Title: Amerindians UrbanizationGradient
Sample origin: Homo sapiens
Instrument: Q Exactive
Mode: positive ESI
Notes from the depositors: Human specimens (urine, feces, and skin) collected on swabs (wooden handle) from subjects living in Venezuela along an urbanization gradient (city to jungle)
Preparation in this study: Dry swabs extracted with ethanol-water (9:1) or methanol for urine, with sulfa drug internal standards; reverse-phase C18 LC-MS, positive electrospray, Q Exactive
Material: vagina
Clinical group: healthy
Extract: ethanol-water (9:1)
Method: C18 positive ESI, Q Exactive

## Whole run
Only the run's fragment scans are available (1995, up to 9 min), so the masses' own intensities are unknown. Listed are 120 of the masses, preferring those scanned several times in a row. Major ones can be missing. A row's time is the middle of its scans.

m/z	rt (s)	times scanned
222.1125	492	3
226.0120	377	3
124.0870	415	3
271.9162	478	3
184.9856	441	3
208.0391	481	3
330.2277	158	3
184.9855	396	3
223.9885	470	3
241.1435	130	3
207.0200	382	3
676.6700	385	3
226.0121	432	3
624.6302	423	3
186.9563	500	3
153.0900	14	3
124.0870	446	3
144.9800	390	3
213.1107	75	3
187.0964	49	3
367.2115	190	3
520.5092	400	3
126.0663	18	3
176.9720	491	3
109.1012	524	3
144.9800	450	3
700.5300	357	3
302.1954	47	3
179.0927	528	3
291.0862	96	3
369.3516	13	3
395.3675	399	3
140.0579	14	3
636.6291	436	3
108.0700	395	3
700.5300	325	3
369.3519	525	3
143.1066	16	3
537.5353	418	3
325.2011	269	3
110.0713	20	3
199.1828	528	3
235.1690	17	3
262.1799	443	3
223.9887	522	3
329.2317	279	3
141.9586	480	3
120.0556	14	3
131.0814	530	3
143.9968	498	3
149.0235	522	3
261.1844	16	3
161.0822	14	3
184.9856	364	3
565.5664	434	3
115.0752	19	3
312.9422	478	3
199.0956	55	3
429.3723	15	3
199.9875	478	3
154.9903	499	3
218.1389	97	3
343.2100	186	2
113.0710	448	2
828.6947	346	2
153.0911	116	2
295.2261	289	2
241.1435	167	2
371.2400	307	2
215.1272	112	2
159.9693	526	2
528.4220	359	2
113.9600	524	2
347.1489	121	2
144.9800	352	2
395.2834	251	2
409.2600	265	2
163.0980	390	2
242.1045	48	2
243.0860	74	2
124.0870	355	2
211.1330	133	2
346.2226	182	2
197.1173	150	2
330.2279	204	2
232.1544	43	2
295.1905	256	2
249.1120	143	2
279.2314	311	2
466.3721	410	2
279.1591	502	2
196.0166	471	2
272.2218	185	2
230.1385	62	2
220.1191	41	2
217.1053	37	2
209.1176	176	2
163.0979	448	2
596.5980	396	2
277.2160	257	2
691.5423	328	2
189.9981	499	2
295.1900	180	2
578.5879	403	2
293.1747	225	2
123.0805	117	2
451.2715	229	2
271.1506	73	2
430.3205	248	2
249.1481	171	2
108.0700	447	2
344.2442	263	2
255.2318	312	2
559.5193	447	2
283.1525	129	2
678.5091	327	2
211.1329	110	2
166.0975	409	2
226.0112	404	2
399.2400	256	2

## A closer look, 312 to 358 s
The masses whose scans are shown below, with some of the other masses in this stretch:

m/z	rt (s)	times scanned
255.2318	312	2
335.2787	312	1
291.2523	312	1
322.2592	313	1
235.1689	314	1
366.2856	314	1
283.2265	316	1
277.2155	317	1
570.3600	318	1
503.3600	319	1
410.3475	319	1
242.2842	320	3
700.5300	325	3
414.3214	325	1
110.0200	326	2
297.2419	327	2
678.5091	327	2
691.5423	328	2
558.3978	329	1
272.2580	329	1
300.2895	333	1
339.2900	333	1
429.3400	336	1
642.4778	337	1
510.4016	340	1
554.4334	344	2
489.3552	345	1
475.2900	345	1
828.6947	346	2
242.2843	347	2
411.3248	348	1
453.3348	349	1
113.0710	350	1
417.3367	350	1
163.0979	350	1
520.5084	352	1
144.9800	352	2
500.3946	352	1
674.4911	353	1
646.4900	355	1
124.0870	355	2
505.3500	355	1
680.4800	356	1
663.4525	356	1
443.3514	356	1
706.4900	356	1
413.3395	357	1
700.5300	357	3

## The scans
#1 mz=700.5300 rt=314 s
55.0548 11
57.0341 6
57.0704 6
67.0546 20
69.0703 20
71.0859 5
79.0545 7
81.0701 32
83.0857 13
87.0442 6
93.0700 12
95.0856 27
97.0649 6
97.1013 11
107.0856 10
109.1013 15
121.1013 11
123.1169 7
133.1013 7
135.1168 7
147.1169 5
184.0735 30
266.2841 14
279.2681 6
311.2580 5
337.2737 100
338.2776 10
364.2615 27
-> Ion formula C39H75NO7P+; adduct and structure open. Class: Glycerophospholipids.
Assigned peaks: 55.0548 = C4H7+ | 57.0341 = C3H5O+ | 57.0704 = C4H9+ | 67.0546 = C5H7+ | 69.0703 = C5H9+ | 71.0859 = C5H11+ | 79.0545 = C6H7+ | 81.0701 = C6H9+ | 83.0857 = C6H11+ | 87.0442 = C4H7O2+ | 93.0700 = C7H9+ | 95.0856 = C7H11+ | 97.0649 = C6H9O+ | 97.1013 = C7H13+ | 107.0856 = C8H11+ | 109.1013 = C8H13+ | 123.1169 = C9H15+ | 135.1168 = C10H15+ | 147.1169 = C11H15+ | 184.0735 = C5H15NO4P+ | 266.2841 = C18H36N+ | 279.2681 = C19H35O+ | 311.2580 = C19H35O3+ | 337.2737 = C21H37O3+

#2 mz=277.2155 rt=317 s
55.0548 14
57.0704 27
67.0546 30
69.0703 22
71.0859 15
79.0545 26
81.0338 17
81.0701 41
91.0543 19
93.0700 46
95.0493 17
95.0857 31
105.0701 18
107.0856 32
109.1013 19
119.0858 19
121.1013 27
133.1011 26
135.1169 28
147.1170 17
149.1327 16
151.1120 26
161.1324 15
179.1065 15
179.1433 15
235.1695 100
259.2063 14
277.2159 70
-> Ion formula C18H29O2+; adduct and structure open.
Assigned peaks: 55.0548 = C4H7+ | 57.0704 = C4H9+ | 67.0546 = C5H7+ | 69.0703 = C5H9+ | 71.0859 = C5H11+ | 79.0545 = C6H7+ loss of C12H22O2 | 81.0338 = C5H5O+ loss of C13H24O | 81.0701 = C6H9+ loss of C12H20O2 | 91.0543 = C7H7+ loss of C11H22O2 | 93.0700 = C7H9+ loss of C11H20O2 | 95.0493 = C6H7O+ loss of C12H22O | 95.0857 = C7H11+ loss of C11H18O2 | 105.0701 = C8H9+ loss of C10H20O2 | 107.0856 = C8H11+ loss of C10H18O2 | 109.1013 = C8H13+ loss of C10H16O2 | 119.0858 = C9H11+ loss of C9H18O2 | 135.1169 = C10H15+ loss of C8H14O2 | 147.1170 = C11H15+ loss of C7H14O2 | 149.1327 = C11H17+ loss of C7H12O2 | 151.1120 = C10H15O+ loss of C8H14O | 161.1324 = C12H17+ loss of C6H12O2 | 179.1065 = C11H15O2+ loss of C7H14 | 179.1433 = C12H19O+ loss of C6H10O | 235.1695 = C15H23O2+ loss of C3H6 | 259.2063 = C18H27O+ loss of H2O | 277.2159 = C18H29O2+ precursor

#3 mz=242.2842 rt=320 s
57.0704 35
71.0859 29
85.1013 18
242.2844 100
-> Ion formula C16H36N+; adduct and structure open. Class: Organonitrogen compounds.
Assigned peaks: 57.0704 = C4H9+ loss of C12H27N | 71.0859 = C5H11+ loss of C11H25N | 85.1013 = C6H13+ loss of C10H23N | 242.2844 = C16H36N+ precursor

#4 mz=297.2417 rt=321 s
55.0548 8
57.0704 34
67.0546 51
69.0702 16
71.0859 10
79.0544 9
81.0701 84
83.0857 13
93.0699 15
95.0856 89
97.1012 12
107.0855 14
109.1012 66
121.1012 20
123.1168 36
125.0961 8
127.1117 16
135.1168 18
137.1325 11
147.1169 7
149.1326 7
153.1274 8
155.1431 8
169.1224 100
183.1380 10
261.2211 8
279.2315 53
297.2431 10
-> Ion formula C18H33O3+; adduct and structure open.
Assigned peaks: 55.0548 = C4H7+ | 57.0704 = C4H9+ | 67.0546 = C5H7+ | 69.0702 = C5H9+ | 71.0859 = C5H11+ | 79.0544 = C6H7+ | 81.0701 = C6H9+ | 83.0857 = C6H11+ | 93.0699 = C7H9+ | 95.0856 = C7H11+ | 97.1012 = C7H13+ | 107.0855 = C8H11+ loss of C10H22O3 | 109.1012 = C8H13+ loss of C10H20O3 | 123.1168 = C9H15+ loss of C9H18O3 | 127.1117 = C8H15O+ loss of C10H18O2 | 135.1168 = C10H15+ loss of C8H18O3 | 137.1325 = C10H17+ loss of C8H16O3 | 147.1169 = C11H15+ | 149.1326 = C11H17+ loss of C7H16O3 | 153.1274 = C10H17O+ loss of C8H16O2 | 155.1431 = C10H19O+ loss of C8H14O2 | 169.1224 = C10H17O2+ loss of C8H16O | 183.1380 = C11H19O2+ loss of C7H14O | 261.2211 = C18H29O+ loss of 2 H2O | 279.2315 = C18H31O2+ loss of H2O | 297.2431 = C18H33O3+ precursor

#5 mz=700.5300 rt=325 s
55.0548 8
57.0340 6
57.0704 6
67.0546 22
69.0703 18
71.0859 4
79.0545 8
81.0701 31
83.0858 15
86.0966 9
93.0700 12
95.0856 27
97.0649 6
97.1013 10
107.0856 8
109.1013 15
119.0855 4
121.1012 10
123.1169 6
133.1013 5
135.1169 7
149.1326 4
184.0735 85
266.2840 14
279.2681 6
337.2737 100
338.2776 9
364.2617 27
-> Ion formula C39H75NO7P+; adduct and structure open. Class: Glycerophospholipids.
Assigned peaks: 55.0548 = C4H7+ | 57.0340 = C3H5O+ | 57.0704 = C4H9+ | 67.0546 = C5H7+ | 69.0703 = C5H9+ | 71.0859 = C5H11+ | 79.0545 = C6H7+ | 81.0701 = C6H9+ | 83.0858 = C6H11+ | 86.0966 = C5H12N+ | 93.0700 = C7H9+ | 95.0856 = C7H11+ | 97.0649 = C6H9O+ | 97.1013 = C7H13+ | 107.0856 = C8H11+ | 109.1013 = C8H13+ | 119.0855 = C9H11+ | 123.1169 = C9H15+ | 135.1169 = C10H15+ | 149.1326 = C11H17+ | 184.0735 = C5H15NO4P+ | 266.2840 = C18H36N+ | 279.2681 = C19H35O+ | 337.2737 = C21H37O3+

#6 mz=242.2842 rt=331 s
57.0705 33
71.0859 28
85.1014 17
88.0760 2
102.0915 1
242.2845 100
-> Ion formula C16H36N+; adduct and structure open. Class: Organonitrogen compounds.
Assigned peaks: 57.0705 = C4H9+ loss of C12H27N | 71.0859 = C5H11+ loss of C11H25N | 85.1014 = C6H13+ loss of C10H23N | 242.2845 = C16H36N+ precursor

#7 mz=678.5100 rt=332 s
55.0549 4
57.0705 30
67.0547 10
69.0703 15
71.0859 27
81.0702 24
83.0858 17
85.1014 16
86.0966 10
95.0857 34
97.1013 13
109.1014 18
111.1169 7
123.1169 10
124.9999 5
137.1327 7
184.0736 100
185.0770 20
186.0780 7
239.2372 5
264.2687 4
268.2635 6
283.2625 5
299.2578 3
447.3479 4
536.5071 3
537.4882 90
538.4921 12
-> Ion formula C36H73NO8P+; adduct and structure open. Class: Glycerophospholipids.
Assigned peaks: 55.0549 = C4H7+ | 57.0705 = C4H9+ | 67.0547 = C5H7+ | 69.0703 = C5H9+ | 71.0859 = C5H11+ | 81.0702 = C6H9+ | 83.0858 = C6H11+ | 85.1014 = C6H13+ | 86.0966 = C5H12N+ | 95.0857 = C7H11+ | 97.1013 = C7H13+ | 109.1014 = C8H13+ | 111.1169 = C8H15+ | 123.1169 = C9H15+ | 124.9999 = C2H6O4P+ | 137.1327 = C10H17+ | 184.0736 = C5H15NO4P+ | 239.2372 = C16H31O+ | 268.2635 = C17H34NO+ | 283.2625 = C18H35O2+ | 537.4882 = C34H65O4+ loss of C2H8NO4P

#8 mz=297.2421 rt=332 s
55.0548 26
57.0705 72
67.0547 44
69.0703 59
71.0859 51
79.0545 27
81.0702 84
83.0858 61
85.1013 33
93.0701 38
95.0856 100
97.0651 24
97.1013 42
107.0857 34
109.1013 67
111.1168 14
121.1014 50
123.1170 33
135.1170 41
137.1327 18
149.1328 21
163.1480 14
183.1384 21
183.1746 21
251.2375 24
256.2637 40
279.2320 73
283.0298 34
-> Ion formula C18H33O3+; adduct and structure open.
Assigned peaks: 55.0548 = C4H7+ | 57.0705 = C4H9+ | 67.0547 = C5H7+ | 69.0703 = C5H9+ | 71.0859 = C5H11+ | 79.0545 = C6H7+ | 81.0702 = C6H9+ | 83.0858 = C6H11+ | 85.1013 = C6H13+ | 93.0701 = C7H9+ | 95.0856 = C7H11+ | 97.0651 = C6H9O+ | 97.1013 = C7H13+ | 107.0857 = C8H11+ loss of C10H22O3 | 109.1013 = C8H13+ loss of C10H20O3 | 111.1168 = C8H15+ loss of C10H18O3 | 123.1170 = C9H15+ loss of C9H18O3 | 135.1170 = C10H15+ loss of C8H18O3 | 137.1327 = C10H17+ loss of C8H16O3 | 149.1328 = C11H17+ loss of C7H16O3 | 163.1480 = C12H19+ loss of C6H14O3 | 183.1384 = C11H19O2+ loss of C7H14O | 183.1746 = C12H23O+ loss of C6H10O2 | 251.2375 = C17H31O+ loss of CH2O2 | 279.2320 = C18H31O2+ loss of H2O

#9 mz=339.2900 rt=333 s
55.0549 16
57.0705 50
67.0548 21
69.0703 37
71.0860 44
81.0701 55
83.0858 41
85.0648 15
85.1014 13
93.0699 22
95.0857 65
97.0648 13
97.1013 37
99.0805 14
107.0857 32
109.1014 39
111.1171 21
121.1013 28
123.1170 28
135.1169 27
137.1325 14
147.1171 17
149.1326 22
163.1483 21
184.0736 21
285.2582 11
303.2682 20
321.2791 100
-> Ion formula C21H39O3+; adduct and structure open. Class: Fatty Acyls.
Assigned peaks: 55.0549 = C4H7+ | 57.0705 = C4H9+ | 67.0548 = C5H7+ | 69.0703 = C5H9+ | 71.0860 = C5H11+ | 81.0701 = C6H9+ | 83.0858 = C6H11+ | 85.0648 = C5H9O+ | 85.1014 = C6H13+ | 93.0699 = C7H9+ | 95.0857 = C7H11+ | 97.0648 = C6H9O+ | 97.1013 = C7H13+ | 99.0805 = C6H11O+ | 107.0857 = C8H11+ | 109.1014 = C8H13+ | 111.1171 = C8H15+ | 123.1170 = C9H15+ | 135.1169 = C10H15+ | 137.1325 = C10H17+ | 147.1171 = C11H15+ | 149.1326 = C11H17+ loss of C10H22O3 | 163.1483 = C12H19+ loss of C9H20O3 | 285.2582 = C21H33+ loss of 3 H2O | 303.2682 = C21H35O+ loss of 2 H2O | 321.2791 = C21H37O2+ loss of H2O

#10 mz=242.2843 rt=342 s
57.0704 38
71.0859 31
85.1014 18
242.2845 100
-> Ion formula C16H36N+; adduct and structure open. Class: Organonitrogen compounds. Possibly formed in the source.
Assigned peaks: 57.0704 = C4H9+ loss of C12H27N | 71.0859 = C5H11+ loss of C11H25N | 85.1014 = C6H13+ loss of C10H23N | 242.2845 = C16H36N+ precursor

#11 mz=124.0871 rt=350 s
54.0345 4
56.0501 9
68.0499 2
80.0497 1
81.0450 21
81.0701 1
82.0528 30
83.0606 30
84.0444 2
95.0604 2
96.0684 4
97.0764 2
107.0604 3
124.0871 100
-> Ion formula C6H10N3+; adduct and structure open.
Assigned peaks: 54.0345 = C3H4N+ loss of C3H6N2 | 56.0501 = C3H6N+ loss of C3H4N2 | 68.0499 = C4H6N+ loss of C2H4N2 | 81.0450 = C4H5N2+ loss of C2H5N | 83.0606 = C4H7N2+ loss of C2H3N | 95.0604 = C5H7N2+ loss of CH3N | 97.0764 = C5H9N2+ loss of HCN | 107.0604 = C6H7N2+ loss of NH3 | 124.0871 = C6H10N3+ precursor

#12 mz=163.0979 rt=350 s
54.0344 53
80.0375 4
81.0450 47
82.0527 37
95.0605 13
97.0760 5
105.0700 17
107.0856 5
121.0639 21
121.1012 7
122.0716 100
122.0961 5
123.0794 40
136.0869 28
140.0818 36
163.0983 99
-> Ion formula C8H11N4+; adduct and structure open.
Assigned peaks: 54.0344 = C3H4N+ loss of C5H7N3 | 81.0450 = C4H5N2+ loss of C4H6N2 | 95.0605 = C5H7N2+ loss of C3H4N2 | 97.0760 = C5H9N2+ loss of C3H2N2 | 121.0639 = C6H7N3+• | 122.0716 = C6H8N3+ loss of C2H3N | 136.0869 = C7H10N3+ loss of HCN | 163.0983 = C8H11N4+ precursor

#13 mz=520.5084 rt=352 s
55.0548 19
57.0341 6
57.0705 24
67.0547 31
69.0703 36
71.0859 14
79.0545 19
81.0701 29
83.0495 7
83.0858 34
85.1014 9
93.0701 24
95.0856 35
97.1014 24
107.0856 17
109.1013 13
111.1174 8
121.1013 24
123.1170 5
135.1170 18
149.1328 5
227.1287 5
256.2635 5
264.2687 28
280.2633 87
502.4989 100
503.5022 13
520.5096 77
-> C34H66NO2+; most likely C34H67NO3 as [M+H-H2O]+. No structure assigned.
Assigned peaks: 55.0548 = C4H7+ | 57.0341 = C3H5O+ | 57.0705 = C4H9+ | 67.0547 = C5H7+ | 69.0703 = C5H9+ | 71.0859 = C5H11+ | 79.0545 = C6H7+ | 81.0701 = C6H9+ | 83.0495 = C5H7O+ | 83.0858 = C6H11+ | 85.1014 = C6H13+ | 93.0701 = C7H9+ | 95.0856 = C7H11+ | 97.1014 = C7H13+ | 107.0856 = C8H11+ | 109.1013 = C8H13+ | 111.1174 = C8H15+ | 123.1170 = C9H15+ | 135.1170 = C10H15+ | 149.1328 = C11H17+ | 256.2635 = C16H34NO+ | 264.2687 = C18H34N+ | 280.2633 = C18H34NO+ | 502.4989 = C34H64NO+ loss of H2O | 520.5096 = C34H66NO2+ precursor

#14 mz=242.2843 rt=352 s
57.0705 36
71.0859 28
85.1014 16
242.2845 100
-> Ion formula C16H36N+; adduct and structure open. Class: Organonitrogen compounds.
Assigned peaks: 57.0705 = C4H9+ loss of C12H27N | 71.0859 = C5H11+ loss of C11H25N | 85.1014 = C6H13+ loss of C10H23N | 242.2845 = C16H36N+ precursor

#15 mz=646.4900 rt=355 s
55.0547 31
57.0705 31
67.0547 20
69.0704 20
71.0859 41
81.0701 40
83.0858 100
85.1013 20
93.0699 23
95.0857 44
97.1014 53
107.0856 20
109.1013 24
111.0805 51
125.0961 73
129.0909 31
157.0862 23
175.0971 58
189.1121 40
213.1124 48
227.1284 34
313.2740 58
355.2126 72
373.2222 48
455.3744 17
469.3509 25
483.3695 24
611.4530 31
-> Best ion formula, uncertain: C35H68NO9+.
Assigned peaks: 55.0547 = C4H7+ | 57.0705 = C4H9+ | 67.0547 = C5H7+ | 69.0704 = C5H9+ | 71.0859 = C5H11+ | 81.0701 = C6H9+ | 83.0858 = C6H11+ | 85.1013 = C6H13+ | 93.0699 = C7H9+ | 95.0857 = C7H11+ | 97.1014 = C7H13+ | 107.0856 = C8H11+ | 109.1013 = C8H13+ | 111.0805 = C7H11O+ | 129.0909 = C7H13O2+ | 157.0862 = C8H13O3+ | 175.0971 = C8H15O4+ | 189.1121 = C9H17O4+ | 213.1124 = C11H17O4+ | 227.1284 = C12H19O4+ | 313.2740 = C19H37O3+ | 355.2126 = C19H31O6+ | 373.2222 = C19H33O7+ | 455.3744 = C27H51O5+ loss of C8H17NO4 | 469.3509 = C27H49O6+ loss of C8H19NO3 | 483.3695 = C28H51O6+ loss of C7H17NO3 | 611.4530 = C35H63O8+ loss of H2O + NH3

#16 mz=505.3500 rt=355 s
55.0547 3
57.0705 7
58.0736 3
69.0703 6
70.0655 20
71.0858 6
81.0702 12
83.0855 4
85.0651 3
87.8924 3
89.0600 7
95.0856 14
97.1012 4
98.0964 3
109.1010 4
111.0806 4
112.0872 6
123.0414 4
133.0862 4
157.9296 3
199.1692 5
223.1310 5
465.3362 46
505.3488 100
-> Small ions: 109.1010 C8H13+, 98.0964 C6H12N+, 97.1012 C7H13+, 95.0856 C7H11+, 89.0600 C4H9O2+, 83.0855 C6H11+, 81.0702 C6H9+, 71.0858 C5H11+, 70.0655 C4H8N+, 69.0703 C5H9+, 57.0705 C4H9+, 55.0547 C4H7+. Often a marker: 89.0600 (polyethylene glycol unit), 70.0655 (proline immonium); isomers are possible. No formula scored well. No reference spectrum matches.

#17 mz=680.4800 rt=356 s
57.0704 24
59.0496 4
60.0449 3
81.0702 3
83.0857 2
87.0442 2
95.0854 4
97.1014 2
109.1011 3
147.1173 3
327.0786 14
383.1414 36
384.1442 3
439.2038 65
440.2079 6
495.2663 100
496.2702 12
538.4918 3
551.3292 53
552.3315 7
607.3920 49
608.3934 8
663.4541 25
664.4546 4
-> Likely Tris(2,4-di-tert-butylphenyl)phosphate, CC(C)(C)c1ccc(OP(=O)(Oc2ccc(C(C)(C)C)cc2C(C)(C)C)Oc2ccc(C(C)(C)C)cc2C(C)(C)C)c(C(C)(C)C)c1 (C42H63O4P, [M+NH4]+). Class: Organic phosphoric acids and derivatives.
Assigned peaks: 57.0704 = C4H9+ | 95.0854 = C7H11+ | 383.1414 = C22H24O4P+ | 439.2038 = C26H32O4P+ | 495.2663 = C30H40O4P+ loss of C12H27N | 551.3292 = C34H48O4P+ loss of C8H19N | 607.3920 = C38H56O4P+ loss of C4H11N | 663.4541 = C42H64O4P+ loss of NH3
Possible structures for C42H63O4P [M+NH4]+ (probability): Tris(2,4-di-tert-butylphenyl)phosphate, CC(C)(C)c1ccc(OP(=O)(Oc2ccc(C(C)(C)C)cc2C(C)(C)C)Oc2ccc(C(C)(C)C)cc2C(C)(C)C)c(C(C)(C)C)c1, p=0.85 | other, p=0.15

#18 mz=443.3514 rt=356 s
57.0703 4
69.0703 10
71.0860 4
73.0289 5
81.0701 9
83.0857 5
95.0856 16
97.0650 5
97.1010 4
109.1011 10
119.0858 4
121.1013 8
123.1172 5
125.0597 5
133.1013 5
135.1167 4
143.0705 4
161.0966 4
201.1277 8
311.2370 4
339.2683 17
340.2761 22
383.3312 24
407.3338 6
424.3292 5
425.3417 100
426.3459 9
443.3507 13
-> Best ion formula, uncertain: C29H47O3+. Class: Prenol lipids. A better scan would help confirm this.
Assigned peaks: 69.0703 = C5H9+ | 71.0860 = C5H11+ | 73.0289 = C3H5O2+ | 81.0701 = C6H9+ | 83.0857 = C6H11+ | 95.0856 = C7H11+ | 97.0650 = C6H9O+ | 97.1010 = C7H13+ | 109.1011 = C8H13+ | 119.0858 = C9H11+ | 123.1172 = C9H15+ | 125.0597 = C7H9O2+ | 135.1167 = C10H15+ | 143.0705 = C7H11O3+ | 161.0966 = C11H13O+ | 201.1277 = C14H17O+ | 311.2370 = C22H31O+ loss of C7H16O2 | 339.2683 = C24H35O+ loss of C5H12O2 | 340.2761 = C24H36O+• | 383.3312 = C27H43O+ loss of C2H4O2 | 407.3338 = C29H43O+ loss of 2 H2O | 425.3417 = C29H45O2+ loss of H2O | 443.3507 = C29H47O3+ precursor

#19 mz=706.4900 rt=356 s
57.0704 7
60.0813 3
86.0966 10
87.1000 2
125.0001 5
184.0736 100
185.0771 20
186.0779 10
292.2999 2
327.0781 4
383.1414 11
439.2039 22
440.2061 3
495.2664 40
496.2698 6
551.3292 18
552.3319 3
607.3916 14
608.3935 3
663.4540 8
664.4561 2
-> Small ions: 86.0966 C5H12N+, 57.0704 C4H9+. No formula scored well. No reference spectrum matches.

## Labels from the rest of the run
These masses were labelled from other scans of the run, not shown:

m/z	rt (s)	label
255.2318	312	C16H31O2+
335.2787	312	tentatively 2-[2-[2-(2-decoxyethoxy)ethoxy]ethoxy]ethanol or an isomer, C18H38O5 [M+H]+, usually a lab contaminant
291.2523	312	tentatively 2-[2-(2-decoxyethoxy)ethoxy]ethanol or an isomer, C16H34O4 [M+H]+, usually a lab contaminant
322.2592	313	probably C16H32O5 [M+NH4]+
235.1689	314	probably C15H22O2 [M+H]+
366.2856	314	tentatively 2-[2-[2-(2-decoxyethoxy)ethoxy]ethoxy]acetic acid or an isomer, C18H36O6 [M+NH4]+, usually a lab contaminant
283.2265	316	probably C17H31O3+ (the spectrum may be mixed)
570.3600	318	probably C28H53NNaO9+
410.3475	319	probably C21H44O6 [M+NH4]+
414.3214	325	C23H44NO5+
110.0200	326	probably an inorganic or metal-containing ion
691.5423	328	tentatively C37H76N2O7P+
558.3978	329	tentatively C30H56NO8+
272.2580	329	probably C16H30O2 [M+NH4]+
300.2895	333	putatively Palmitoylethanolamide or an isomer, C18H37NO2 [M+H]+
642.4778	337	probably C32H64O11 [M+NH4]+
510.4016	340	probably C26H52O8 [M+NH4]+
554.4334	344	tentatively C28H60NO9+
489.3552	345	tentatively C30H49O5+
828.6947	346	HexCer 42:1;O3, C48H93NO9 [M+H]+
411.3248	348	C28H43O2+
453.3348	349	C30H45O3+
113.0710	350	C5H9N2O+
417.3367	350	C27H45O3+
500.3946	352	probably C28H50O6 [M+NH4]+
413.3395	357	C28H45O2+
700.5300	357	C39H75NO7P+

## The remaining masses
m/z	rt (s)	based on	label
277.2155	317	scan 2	C18H29O2+
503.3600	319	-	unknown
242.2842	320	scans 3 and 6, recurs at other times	C16H36N+ (perhaps background, or a peak's tail)
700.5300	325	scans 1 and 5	C39H75NO7P+
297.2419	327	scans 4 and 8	C18H33O3+
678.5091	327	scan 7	C36H73NO8P+
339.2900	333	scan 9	C21H39O3+
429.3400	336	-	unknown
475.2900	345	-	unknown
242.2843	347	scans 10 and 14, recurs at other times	C16H36N+ (perhaps background, or a peak's tail)
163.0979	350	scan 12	C8H11N4+
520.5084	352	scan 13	probably C34H67NO3 [M+H-H2O]+
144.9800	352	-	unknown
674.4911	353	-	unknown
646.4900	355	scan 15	tentatively C35H68NO9+
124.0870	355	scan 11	C6H10N3+
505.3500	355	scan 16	unknown
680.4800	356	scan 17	likely Tris(2,4-di-tert-butylphenyl)phosphate, C42H63O4P [M+NH4]+, usually a lab contaminant
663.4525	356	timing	probably [M+H]+ of the molecule that gives 680.4800 (likely Tris(2,4-di-tert-butylphenyl)phosphate), usually a lab contaminant
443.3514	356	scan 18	tentatively C29H47O3+
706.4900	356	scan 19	unknown

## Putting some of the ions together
- At 356 s, 2 masses probably come from one molecule, likely Tris(2,4-di-tert-butylphenyl)phosphate (C42H63O4P), usually a lab contaminant: 680.4800 [M+NH4]+ and 663.4525 [M+H]+.